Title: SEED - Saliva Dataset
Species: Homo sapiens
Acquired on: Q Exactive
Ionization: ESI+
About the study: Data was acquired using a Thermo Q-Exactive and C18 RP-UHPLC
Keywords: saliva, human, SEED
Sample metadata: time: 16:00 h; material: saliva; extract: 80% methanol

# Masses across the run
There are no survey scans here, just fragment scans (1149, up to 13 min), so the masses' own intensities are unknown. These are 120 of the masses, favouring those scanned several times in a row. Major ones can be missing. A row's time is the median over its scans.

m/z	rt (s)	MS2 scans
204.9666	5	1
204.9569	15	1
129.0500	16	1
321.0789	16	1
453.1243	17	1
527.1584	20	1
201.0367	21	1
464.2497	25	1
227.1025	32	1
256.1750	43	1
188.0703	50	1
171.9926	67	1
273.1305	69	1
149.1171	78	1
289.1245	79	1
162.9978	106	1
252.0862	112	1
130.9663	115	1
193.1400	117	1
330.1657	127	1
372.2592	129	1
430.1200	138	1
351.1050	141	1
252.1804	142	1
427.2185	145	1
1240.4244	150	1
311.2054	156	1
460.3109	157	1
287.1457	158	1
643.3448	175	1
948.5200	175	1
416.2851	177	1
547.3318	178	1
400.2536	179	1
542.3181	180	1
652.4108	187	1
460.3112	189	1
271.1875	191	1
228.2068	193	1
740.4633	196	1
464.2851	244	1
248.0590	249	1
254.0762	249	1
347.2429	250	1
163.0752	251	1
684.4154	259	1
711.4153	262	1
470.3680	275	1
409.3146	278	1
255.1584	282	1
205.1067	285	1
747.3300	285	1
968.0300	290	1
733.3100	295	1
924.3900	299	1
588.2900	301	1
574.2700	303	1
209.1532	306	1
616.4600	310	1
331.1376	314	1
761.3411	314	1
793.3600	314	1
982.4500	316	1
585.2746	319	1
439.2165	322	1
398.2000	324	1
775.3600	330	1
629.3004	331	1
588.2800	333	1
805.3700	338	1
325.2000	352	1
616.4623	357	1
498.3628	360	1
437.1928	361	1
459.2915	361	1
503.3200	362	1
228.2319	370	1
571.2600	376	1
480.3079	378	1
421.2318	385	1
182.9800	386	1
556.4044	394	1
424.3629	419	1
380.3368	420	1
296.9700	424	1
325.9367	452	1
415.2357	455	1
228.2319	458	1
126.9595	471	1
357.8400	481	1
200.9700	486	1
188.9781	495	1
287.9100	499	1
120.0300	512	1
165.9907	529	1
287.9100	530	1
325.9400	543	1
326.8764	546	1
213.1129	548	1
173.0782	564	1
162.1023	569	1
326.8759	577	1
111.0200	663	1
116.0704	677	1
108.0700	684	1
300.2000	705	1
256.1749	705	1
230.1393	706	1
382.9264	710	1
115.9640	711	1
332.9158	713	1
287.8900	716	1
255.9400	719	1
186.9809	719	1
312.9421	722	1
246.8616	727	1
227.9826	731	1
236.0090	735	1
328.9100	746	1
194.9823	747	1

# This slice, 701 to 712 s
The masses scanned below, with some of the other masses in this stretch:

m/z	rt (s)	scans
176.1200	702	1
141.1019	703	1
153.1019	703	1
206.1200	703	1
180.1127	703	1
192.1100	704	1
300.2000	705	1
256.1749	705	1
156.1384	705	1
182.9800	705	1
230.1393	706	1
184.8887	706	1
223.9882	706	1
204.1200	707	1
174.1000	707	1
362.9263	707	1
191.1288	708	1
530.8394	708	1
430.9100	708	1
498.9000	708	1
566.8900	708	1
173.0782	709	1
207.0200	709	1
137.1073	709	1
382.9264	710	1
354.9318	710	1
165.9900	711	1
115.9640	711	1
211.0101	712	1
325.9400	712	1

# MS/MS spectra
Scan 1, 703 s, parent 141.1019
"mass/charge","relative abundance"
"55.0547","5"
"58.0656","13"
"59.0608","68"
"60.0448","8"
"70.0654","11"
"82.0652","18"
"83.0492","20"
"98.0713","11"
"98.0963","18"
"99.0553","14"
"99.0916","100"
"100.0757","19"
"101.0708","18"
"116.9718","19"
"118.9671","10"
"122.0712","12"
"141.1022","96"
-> Ion C7H13N2O+, likely [M+H]+ of C7H12N2O; structure open.
Assigned peaks: 55.0547 = C4H7+ | 58.0656 = C3H8N+ | 59.0608 = C2H7N2+ | 60.0448 = C2H6NO+ | 70.0654 = C4H8N+ | 82.0652 = C5H8N+ | 83.0492 = C5H7O+ | 98.0963 = C6H12N+ | 99.0553 = C4H7N2O+ | 99.0916 = C5H11N2+ | 100.0757 = C5H10NO+ | 101.0708 = C4H9N2O+ | 141.1022 = C7H13N2O+ precursor

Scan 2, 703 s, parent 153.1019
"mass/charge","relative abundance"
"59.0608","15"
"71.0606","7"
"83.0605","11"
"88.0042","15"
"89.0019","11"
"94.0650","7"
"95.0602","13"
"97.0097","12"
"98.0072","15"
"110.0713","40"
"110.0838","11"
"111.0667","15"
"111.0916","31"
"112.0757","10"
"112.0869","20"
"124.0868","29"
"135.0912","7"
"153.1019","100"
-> Tentative composition C8H13N2O+.

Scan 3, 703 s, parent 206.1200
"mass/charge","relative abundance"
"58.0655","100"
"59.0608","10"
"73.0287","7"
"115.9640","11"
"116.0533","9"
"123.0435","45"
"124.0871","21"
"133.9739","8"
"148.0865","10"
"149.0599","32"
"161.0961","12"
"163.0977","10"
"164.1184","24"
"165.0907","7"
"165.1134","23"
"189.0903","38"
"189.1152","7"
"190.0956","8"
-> Low-mass fragments fit 73.0287 C3H5O2+, 58.0655 C3H8N+. No formula scored well. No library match.

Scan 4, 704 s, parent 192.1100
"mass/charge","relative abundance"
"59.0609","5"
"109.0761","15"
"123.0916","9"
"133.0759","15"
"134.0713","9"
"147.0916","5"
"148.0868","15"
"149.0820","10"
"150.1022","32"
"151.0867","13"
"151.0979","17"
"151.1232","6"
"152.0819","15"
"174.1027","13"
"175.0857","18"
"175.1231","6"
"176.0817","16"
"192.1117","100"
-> Tentative composition C10H14N3O+.
Assigned peaks: 59.0609 = C2H7N2+ | 109.0761 = C6H9N2+ | 123.0916 = C7H11N2+ | 133.0759 = C8H9N2+ | 134.0713 = C7H8N3+ | 147.0916 = C9H11N2+ | 148.0868 = C8H10N3+ | 150.1022 = C8H12N3+ | 151.0867 = C8H11N2O+ | 152.0819 = C7H10N3O+ | 174.1027 = C10H12N3+ | 175.0857 = C10H11N2O+ | 176.0817 = C9H10N3O+ | 192.1117 = C10H14N3O+ precursor

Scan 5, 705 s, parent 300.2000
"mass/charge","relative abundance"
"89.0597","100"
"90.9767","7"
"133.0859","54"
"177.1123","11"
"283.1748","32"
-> Hexaethylene glycol, OCCOCCOCCOCCOCCOCCO or a close isomer (C12H26O7, [M+NH4]+). Class: Organooxygen compounds.
Assigned peaks: 89.0597 = C4H9O2+ | 133.0859 = C6H13O3+ | 283.1748 = C12H27O7+
Ranked candidates for C12H26O7 [M+NH4]+: 0.47 Hexaethylene glycol, OCCOCCOCCOCCOCCOCCO | 0.53 other

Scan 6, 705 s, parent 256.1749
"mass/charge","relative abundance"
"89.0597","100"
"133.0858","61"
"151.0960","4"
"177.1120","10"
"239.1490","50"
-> [M+NH4]+ of C10H22O6; probably pentaethylene glycol, OCCOCCOCCOCCOCCO or a near isomer. Class: Organooxygen compounds.
Assigned peaks: 89.0597 = C4H9O2+ | 133.0858 = C6H13O3+ | 151.0960 = C6H15O4+ | 177.1120 = C8H17O4+ | 239.1490 = C10H23O6+
Ranked candidates for C10H22O6 [M+NH4]+: 0.46 pentaethylene glycol, OCCOCCOCCOCCOCCO | 0.54 other

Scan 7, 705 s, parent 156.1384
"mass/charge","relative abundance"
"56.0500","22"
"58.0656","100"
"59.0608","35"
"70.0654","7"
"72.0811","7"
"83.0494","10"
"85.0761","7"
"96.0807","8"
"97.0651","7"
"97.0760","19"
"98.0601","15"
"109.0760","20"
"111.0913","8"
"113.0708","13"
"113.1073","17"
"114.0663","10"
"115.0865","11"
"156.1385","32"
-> Ion C9H18NO+, likely [M+H]+ of C9H17NO; structure open.
Assigned peaks: 56.0500 = C3H6N+ | 58.0656 = C3H8N+ | 70.0654 = C4H8N+ | 72.0811 = C4H10N+ | 83.0494 = C5H7O+ | 96.0807 = C6H10N+ | 97.0651 = C6H9O+ | 98.0601 = C5H8NO+ | 156.1385 = C9H18NO+ precursor
Ranked candidates for C9H17NO [M+H]+: 0.44 Triacetonamine, CC1(C)CC(=O)CC(C)(C)N1 | 0.06 3-methyl-N-(2-methylpropyl)but-2-enamide, CC(C)=CC(=O)NCC(C)C | 0.50 other

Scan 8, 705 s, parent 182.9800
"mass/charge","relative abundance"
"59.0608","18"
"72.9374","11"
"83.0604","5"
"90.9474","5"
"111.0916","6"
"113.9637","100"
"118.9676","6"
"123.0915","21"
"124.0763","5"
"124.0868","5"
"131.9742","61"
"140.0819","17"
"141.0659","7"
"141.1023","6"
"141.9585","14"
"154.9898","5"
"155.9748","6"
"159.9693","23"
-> Probably not a sample metabolite as such: iron adduct ion, FeC6H9NS+.

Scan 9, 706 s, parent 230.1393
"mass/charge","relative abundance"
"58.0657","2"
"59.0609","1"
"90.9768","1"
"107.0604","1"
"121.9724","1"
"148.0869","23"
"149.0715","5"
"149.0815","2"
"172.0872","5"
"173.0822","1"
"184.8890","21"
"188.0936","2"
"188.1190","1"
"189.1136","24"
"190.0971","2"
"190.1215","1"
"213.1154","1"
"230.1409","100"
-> Composition C12H16N5+; not identified further.
Assigned peaks: 58.0657 = C3H8N+ | 59.0609 = C2H7N2+ | 107.0604 = C6H7N2+ | 148.0869 = C8H10N3+ | 149.0815 = C7H9N4+ | 172.0872 = C10H10N3+ | 173.0822 = C9H9N4+ | 188.0936 = C9H10N5+ | 188.1190 = C11H14N3+ | 189.1136 = C10H13N4+ | 230.1409 = C12H16N5+ precursor

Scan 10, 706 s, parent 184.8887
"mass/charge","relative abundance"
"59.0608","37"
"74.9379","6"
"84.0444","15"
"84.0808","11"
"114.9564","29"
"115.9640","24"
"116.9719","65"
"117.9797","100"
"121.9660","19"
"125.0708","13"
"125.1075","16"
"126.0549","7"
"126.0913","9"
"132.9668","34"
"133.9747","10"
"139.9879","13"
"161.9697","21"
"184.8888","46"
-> No formula scored well. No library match.

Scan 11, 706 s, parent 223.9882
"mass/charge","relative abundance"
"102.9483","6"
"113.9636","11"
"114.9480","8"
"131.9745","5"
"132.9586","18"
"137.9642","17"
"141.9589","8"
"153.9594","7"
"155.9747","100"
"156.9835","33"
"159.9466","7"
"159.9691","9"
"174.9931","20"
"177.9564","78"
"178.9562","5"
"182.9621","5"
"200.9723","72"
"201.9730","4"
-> Likely inorganic or metal-containing ion.

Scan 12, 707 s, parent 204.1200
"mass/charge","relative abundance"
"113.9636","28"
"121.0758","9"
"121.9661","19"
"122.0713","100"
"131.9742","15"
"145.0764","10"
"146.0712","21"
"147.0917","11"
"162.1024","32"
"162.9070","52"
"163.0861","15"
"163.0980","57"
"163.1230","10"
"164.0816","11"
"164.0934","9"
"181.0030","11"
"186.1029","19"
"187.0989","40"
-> Low-mass fragments fit 121.0758 C7H9N2+. No formula scored well. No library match.

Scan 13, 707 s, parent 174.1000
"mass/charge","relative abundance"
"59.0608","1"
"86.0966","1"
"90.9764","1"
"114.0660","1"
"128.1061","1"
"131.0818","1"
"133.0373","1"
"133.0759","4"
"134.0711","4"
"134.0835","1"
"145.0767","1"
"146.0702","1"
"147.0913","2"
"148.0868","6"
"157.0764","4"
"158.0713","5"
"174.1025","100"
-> Composition C10H12N3+; not identified further.
Assigned peaks: 59.0608 = C2H7N2+ | 133.0759 = C8H9N2+ | 134.0711 = C7H8N3+ | 134.0835 = C8H10N2+• | 145.0767 = C9H9N2+ | 147.0913 = C9H11N2+ | 148.0868 = C8H10N3+ | 157.0764 = C10H9N2+ | 158.0713 = C9H8N3+ | 174.1025 = C10H12N3+ precursor

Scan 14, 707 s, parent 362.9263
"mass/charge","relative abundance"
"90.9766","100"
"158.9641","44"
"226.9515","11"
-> Likely salt cluster ion.

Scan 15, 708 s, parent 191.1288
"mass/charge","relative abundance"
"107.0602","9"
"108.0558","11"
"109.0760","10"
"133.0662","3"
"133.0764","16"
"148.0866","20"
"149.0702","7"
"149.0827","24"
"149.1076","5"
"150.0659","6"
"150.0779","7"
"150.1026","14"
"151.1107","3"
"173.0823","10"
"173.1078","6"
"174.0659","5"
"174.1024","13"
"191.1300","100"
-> Composition C10H15N4+; not identified further.
Assigned peaks: 107.0602 = C6H7N2+ | 108.0558 = C5H6N3+ | 109.0760 = C6H9N2+ | 133.0764 = C8H9N2+ | 148.0866 = C8H10N3+ | 149.0827 = C7H9N4+ | 149.1076 = C9H13N2+ | 150.1026 = C8H12N3+ | 151.1107 = C8H13N3+• | 174.1024 = C10H12N3+ | 191.1300 = C10H15N4+ precursor

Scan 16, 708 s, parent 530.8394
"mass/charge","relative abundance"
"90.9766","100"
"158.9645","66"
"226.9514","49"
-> Probably not a sample metabolite as such: salt cluster ion, C5H9O12Cl2Na7K+.

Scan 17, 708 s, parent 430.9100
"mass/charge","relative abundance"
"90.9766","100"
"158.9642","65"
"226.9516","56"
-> Likely salt cluster ion.

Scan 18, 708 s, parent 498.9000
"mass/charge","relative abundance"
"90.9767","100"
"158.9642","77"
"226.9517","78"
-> Likely salt cluster ion.

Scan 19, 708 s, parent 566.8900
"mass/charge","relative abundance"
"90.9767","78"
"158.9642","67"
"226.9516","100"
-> Likely salt cluster ion.

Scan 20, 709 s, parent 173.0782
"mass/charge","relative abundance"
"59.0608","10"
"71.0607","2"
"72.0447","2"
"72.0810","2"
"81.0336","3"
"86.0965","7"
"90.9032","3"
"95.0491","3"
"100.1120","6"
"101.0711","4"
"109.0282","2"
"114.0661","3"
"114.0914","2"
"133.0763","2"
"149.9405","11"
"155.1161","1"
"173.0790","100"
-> Likely inorganic or metal-containing ion. A better scan would help confirm this.

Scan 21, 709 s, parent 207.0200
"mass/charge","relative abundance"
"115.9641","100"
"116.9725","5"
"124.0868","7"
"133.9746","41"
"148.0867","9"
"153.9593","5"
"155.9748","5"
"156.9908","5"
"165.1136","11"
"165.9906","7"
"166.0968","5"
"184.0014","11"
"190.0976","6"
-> Likely inorganic or metal-containing ion. A better scan would help confirm this.

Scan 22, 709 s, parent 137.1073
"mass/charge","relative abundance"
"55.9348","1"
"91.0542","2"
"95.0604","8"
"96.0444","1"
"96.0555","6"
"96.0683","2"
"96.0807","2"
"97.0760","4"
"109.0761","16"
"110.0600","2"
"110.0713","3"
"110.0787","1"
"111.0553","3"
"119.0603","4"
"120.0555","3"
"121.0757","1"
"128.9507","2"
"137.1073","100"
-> Ion C8H13N2+, likely [M+H]+ of C8H12N2; structure open.
Assigned peaks: 91.0542 = C7H7+ | 95.0604 = C5H7N2+ | 96.0807 = C6H10N+ | 97.0760 = C5H9N2+ | 109.0761 = C6H9N2+ | 121.0757 = C7H9N2+ | 137.1073 = C8H13N2+ precursor
Ranked candidates for C8H12N2 [M+H]+: 0.06 2,3,5,6-Tetramethylpyrazine, Cc1nc(C)c(C)nc1C | 0.04 3,5-dimethyl-1-prop-2-enylpyrazole, C=CCn1nc(C)cc1C | 0.03 2-ethyl-3,5-dimethylpyrazine, CCc1ncc(C)nc1C | 0.87 other

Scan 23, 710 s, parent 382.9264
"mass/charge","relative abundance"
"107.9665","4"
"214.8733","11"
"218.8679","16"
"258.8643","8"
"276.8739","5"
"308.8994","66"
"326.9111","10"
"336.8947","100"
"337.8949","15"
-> Likely inorganic or metal-containing ion.

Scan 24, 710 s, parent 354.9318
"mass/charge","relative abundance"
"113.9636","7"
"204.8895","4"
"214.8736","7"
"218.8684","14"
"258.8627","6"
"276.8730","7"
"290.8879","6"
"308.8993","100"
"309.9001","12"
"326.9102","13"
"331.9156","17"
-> Likely inorganic or metal-containing ion.

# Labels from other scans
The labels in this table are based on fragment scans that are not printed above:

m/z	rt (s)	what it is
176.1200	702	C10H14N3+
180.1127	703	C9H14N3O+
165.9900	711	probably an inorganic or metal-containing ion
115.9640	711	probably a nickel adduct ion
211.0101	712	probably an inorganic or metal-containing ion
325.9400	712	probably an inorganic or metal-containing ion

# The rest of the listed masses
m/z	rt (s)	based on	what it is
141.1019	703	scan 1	probably C7H12N2O [M+H]+
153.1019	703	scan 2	tentatively C8H13N2O+
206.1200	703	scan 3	not assigned
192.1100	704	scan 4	tentatively C10H14N3O+
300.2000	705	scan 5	Hexaethylene glycol or an isomer, C12H26O7 [M+NH4]+, usually a lab contaminant
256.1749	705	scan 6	likely pentaethylene glycol or an isomer, C10H22O6 [M+NH4]+, usually a lab contaminant
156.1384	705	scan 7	probably C9H17NO [M+H]+
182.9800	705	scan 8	probably an iron adduct ion
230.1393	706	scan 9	C12H16N5+
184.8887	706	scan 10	not assigned
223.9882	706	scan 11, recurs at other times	probably an inorganic or metal-containing ion (perhaps background, or a peak's tail)
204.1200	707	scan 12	not assigned
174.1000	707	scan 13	C10H12N3+
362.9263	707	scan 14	probably a salt cluster ion
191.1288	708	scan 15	C10H15N4+
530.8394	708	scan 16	probably a salt cluster ion
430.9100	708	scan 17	probably a salt cluster ion
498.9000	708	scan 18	probably a salt cluster ion
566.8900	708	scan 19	probably a salt cluster ion
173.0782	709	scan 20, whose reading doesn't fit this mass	not assigned
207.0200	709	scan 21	probably an inorganic or metal-containing ion
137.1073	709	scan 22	probably C8H12N2 [M+H]+
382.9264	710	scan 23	probably an inorganic or metal-containing ion
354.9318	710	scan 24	probably an inorganic or metal-containing ion